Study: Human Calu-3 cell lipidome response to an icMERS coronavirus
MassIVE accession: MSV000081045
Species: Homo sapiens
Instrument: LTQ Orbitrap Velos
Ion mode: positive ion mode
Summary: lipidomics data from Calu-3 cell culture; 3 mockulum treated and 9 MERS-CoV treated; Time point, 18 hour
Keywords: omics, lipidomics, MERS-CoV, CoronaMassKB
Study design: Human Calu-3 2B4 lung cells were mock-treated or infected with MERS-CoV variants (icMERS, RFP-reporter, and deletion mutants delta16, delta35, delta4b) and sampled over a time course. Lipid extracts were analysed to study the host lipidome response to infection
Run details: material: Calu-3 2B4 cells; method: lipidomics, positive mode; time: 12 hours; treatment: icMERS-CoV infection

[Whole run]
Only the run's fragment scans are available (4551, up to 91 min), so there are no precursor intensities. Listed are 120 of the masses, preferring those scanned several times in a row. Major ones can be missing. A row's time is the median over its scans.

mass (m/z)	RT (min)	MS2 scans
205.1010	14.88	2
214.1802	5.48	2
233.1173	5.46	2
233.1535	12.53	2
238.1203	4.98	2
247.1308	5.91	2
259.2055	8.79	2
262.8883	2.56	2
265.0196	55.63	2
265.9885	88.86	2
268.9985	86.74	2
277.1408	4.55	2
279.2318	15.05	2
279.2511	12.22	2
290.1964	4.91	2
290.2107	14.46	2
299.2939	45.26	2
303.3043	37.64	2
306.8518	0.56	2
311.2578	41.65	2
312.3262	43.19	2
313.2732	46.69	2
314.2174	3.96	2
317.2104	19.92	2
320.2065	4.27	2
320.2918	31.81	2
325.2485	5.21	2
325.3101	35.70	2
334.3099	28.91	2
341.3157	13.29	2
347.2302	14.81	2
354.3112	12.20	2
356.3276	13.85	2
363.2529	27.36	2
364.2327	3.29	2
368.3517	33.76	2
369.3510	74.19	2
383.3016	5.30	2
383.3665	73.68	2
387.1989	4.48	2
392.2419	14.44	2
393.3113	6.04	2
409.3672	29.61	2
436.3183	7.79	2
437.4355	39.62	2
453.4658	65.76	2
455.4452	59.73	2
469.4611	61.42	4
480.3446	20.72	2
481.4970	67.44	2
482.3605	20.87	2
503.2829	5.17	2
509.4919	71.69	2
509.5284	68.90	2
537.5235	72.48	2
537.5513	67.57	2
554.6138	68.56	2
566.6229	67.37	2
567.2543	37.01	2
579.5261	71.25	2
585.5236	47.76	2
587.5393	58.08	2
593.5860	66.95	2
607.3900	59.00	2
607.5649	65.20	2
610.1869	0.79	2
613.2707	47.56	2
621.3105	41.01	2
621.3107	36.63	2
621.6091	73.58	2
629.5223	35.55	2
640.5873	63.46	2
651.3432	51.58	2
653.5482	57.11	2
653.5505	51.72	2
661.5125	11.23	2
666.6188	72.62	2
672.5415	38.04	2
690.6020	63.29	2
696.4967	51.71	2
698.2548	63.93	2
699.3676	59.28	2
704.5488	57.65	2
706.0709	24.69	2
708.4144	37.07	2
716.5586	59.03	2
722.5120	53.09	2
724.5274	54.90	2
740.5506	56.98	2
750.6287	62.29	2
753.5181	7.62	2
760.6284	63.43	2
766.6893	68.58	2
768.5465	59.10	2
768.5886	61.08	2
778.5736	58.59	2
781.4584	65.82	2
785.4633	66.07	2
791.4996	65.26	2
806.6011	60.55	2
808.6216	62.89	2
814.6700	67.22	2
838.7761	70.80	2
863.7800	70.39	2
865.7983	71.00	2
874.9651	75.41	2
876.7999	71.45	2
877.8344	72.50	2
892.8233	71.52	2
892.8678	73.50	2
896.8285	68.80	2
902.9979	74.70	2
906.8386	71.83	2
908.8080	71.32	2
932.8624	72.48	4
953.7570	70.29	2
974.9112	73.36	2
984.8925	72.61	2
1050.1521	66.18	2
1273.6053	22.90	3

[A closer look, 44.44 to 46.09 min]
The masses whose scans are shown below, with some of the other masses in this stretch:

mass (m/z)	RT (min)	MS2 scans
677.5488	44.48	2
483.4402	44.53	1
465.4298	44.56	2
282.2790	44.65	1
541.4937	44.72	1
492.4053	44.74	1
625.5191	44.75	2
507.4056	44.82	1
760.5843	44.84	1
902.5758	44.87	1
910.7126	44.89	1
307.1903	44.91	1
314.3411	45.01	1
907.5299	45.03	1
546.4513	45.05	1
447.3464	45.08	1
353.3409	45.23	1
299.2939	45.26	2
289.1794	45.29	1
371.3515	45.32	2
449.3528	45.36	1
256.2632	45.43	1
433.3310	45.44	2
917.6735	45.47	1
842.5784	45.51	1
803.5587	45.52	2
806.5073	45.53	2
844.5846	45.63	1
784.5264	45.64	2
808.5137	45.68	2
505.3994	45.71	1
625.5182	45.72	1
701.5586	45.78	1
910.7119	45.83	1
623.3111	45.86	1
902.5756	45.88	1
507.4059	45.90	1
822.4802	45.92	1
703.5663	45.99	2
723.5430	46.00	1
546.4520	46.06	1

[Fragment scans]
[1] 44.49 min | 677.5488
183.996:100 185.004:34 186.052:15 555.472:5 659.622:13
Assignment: Likely inorganic or metal-containing ion. A better scan would help confirm this.

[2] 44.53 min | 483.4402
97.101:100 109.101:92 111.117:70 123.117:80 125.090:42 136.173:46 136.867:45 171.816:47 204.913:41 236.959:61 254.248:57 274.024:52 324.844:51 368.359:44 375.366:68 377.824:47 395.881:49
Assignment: Tentative composition C30H59O4+.

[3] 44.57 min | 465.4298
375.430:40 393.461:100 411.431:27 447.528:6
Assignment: Tentative composition C30H57O3+. This ion alone may not settle the call. Much of the strong signal is not assigned to this ion.

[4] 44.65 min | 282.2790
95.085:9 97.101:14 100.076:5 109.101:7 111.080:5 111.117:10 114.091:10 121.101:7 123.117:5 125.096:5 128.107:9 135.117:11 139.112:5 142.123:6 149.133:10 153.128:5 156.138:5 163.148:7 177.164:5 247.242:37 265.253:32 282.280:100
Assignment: Tentatively the lipid FA 18:1 amide (C18H35NO, [M+H]+).
Assigned peaks: 95.085 C7H11+ | 97.101 C7H13+ | 100.076 C5H10NO+ | 109.101 C8H13+ | 111.080 C7H11O+ | 111.117 C8H15+ | 114.091 C6H12NO+ | 121.101 C9H13+ | 123.117 C9H15+ | 125.096 C8H13O+ | 128.107 C7H14NO+ | 135.117 C10H15+ | 139.112 C9H15O+ | 142.123 C8H16NO+ | 149.133 C11H17+ | 153.128 C10H17O+ | 156.138 C9H18NO+ | 247.242 C18H31+ (loss of H2O + NH3) | 265.253 C18H33O+ (loss of NH3) | 282.280 C18H36NO+ (precursor)

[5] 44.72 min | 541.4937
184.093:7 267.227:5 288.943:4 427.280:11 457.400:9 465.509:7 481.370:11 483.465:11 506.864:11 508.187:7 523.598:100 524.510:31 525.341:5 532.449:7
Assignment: Tentative composition C32H65N2O4+. A better scan would help confirm this. Much of the strong signal is not assigned to this ion.

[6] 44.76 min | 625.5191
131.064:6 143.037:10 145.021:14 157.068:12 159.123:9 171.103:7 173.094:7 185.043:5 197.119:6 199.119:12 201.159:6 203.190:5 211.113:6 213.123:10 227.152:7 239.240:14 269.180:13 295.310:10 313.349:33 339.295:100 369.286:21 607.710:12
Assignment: Tentative composition C41H69O4+. A better scan would help confirm this. Much of the strong signal is not assigned to this ion.

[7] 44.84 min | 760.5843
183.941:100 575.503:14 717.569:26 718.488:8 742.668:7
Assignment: Tentative composition C42H83NO8P+. Likely class: Glycerophospholipids.
Assigned peaks: 575.503 C37H67O4+

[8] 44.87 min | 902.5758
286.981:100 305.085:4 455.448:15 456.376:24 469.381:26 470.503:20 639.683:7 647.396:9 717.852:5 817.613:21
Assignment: Composition C47H85NO13P+; not identified further. Likely class: Glycerophospholipids. This ion alone may not settle the call.
Assigned peaks: 286.981 C6H8O11P+ | 455.448 C32H57N+• | 469.381 C28H54O3P+

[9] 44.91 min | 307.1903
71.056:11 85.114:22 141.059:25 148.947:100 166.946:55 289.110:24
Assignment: Composition C18H27O4+; not identified further. A better scan would help confirm this. Much of the strong signal is not assigned to this ion.

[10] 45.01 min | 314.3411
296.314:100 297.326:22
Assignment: Tentative composition C20H44NO+. A better scan would help confirm this.

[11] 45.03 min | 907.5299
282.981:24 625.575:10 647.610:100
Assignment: [M+Na]+ of PI 38:5, C47H81O13P. This ion alone may not settle the call.
Assigned peaks: 625.575 C39H77O5+

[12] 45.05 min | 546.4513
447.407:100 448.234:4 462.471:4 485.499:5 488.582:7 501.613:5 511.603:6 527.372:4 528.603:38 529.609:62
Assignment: Tentative composition C34H60NO4+. A better scan would help confirm this.
Assigned peaks: 447.407 C29H53NO2+•

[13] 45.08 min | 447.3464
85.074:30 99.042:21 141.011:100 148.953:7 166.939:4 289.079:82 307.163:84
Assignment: Tentative composition C28H47O4+. A better scan would help confirm this. Much of the strong signal is not assigned to this ion.

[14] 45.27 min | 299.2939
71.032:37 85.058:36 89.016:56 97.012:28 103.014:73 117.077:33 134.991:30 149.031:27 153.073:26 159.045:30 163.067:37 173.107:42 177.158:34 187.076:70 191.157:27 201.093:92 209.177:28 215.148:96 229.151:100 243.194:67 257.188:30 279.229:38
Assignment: Composition C19H39O2+; not identified further. A better scan would help confirm this. Much of the strong signal is not assigned to this ion.

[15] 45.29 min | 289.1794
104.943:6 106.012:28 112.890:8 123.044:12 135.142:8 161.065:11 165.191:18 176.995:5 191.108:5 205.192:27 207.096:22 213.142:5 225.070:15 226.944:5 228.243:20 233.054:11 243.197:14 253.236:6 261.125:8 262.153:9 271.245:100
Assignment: Composition C18H25O3+; not identified further. A better scan would help confirm this. Much of the strong signal is not assigned to this ion.

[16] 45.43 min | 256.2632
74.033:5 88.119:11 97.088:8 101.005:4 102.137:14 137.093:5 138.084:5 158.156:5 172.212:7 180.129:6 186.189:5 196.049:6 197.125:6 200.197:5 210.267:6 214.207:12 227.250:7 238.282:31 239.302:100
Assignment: Composition C16H34NO+; not identified further. A better scan would help confirm this.

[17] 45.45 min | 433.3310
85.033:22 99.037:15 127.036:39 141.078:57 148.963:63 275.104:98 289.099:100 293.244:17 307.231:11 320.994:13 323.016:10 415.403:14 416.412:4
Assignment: Tentative composition C27H45O4+. A better scan would help confirm this. Much of the strong signal is not assigned to this ion.

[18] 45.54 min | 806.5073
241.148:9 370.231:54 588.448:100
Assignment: Likely formula C48H69N3O6 ([M+Na]+, ion C48H69N3NaO6+). Likely class: Benzene and substituted derivatives. A better scan would help confirm this.
Assigned peaks: 370.231 C16H33N3NaO5+

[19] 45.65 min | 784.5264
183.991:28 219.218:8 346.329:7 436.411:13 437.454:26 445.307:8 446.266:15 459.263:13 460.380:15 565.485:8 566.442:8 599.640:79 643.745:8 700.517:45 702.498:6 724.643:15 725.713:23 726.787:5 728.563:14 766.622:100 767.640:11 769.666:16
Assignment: Tentative composition C48H70N3O6+. This ion alone may not settle the call. Much of the strong signal is not assigned to this ion.

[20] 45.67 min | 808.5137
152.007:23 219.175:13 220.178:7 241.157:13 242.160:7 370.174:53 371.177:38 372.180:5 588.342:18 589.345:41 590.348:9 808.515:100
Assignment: Tentative composition C48H69N3NaO6+. The selected precursor is its M+2 isotope peak.

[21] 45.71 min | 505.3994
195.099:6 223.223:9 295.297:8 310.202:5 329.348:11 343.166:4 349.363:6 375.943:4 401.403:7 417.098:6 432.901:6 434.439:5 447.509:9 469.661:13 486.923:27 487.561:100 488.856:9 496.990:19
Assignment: Tentative composition C30H53N2O4+. A better scan would help confirm this.

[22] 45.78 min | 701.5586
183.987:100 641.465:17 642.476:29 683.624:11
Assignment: Tentative composition C39H78N2O6P+. A better scan would help confirm this.

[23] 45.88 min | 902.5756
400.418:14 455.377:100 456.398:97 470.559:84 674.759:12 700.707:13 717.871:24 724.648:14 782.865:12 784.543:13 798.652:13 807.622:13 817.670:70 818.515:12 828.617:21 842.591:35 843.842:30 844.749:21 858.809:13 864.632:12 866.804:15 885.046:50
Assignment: Tentative composition C47H85NO13P+. A better scan would help confirm this.

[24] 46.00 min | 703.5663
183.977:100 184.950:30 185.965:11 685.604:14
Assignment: Tentative composition C39H78N2O6P+. The selected precursor is its M+2 isotope peak.

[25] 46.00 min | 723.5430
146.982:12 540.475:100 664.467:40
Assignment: Tentatively the lipid SM 34:2;O2 (C39H77N2O6P, [M+Na]+).
Assigned peaks: 146.982 C2H5NaO4P+ | 540.475 C34H63NNaO2+ | 664.467 C36H68NNaO6P+ (loss of C3H9N)

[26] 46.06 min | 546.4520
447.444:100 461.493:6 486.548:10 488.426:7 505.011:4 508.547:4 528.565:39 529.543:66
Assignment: Tentative composition C34H60NO4+.

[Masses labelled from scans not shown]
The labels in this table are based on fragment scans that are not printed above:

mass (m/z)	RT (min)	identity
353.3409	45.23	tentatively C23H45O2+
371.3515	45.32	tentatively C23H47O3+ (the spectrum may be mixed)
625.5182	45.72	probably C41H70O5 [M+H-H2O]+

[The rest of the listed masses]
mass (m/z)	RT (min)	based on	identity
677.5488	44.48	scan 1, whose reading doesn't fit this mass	unknown
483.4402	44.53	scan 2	tentatively C30H59O4+
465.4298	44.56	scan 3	tentatively C30H57O3+ (the spectrum may be mixed)
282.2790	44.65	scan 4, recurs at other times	tentatively FA 18:1 amide, C18H35NO [M+H]+, usually a lab contaminant (perhaps background, or a peak's tail)
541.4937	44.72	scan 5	tentatively C32H65N2O4+ (the spectrum may be mixed)
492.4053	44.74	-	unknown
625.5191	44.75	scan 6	tentatively C41H69O4+ (the spectrum may be mixed)
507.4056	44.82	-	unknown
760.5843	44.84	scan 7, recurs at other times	tentatively C42H83NO8P+ (perhaps background, or a peak's tail)
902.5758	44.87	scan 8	probably C47H85NO13P+
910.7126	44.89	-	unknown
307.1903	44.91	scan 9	probably C18H27O4+ (the spectrum may be mixed)
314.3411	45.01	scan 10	tentatively C20H44NO+
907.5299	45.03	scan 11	likely PI 38:5, C47H81O13P [M+Na]+
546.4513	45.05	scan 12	tentatively C34H60NO4+
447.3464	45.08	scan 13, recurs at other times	tentatively C28H47O4+ (the spectrum may be mixed) (perhaps background, or a peak's tail)
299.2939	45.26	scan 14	probably C19H39O2+ (the spectrum may be mixed)
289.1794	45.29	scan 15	probably C18H25O3+ (the spectrum may be mixed)
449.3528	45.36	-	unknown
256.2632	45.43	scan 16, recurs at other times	probably C16H34NO+ (perhaps background, or a peak's tail)
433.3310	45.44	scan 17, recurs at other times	tentatively C27H45O4+ (the spectrum may be mixed) (perhaps background, or a peak's tail)
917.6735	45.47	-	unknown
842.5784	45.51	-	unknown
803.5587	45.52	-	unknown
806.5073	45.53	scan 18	probably C48H69N3O6 [M+Na]+
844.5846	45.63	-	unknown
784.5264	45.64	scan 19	tentatively C48H70N3O6+ (the spectrum may be mixed)
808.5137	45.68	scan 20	perhaps an isotope peak of C48H69N3NaO6+
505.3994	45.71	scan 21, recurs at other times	tentatively C30H53N2O4+ (perhaps background, or a peak's tail)
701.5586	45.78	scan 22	tentatively C39H78N2O6P+
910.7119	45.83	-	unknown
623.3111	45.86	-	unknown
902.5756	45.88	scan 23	tentatively C47H85NO13P+
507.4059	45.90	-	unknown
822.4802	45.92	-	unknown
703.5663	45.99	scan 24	perhaps an isotope peak of C39H78N2O6P+
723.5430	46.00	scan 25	tentatively SM 34:2;O2, C39H77N2O6P [M+Na]+
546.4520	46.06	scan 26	tentatively C34H60NO4+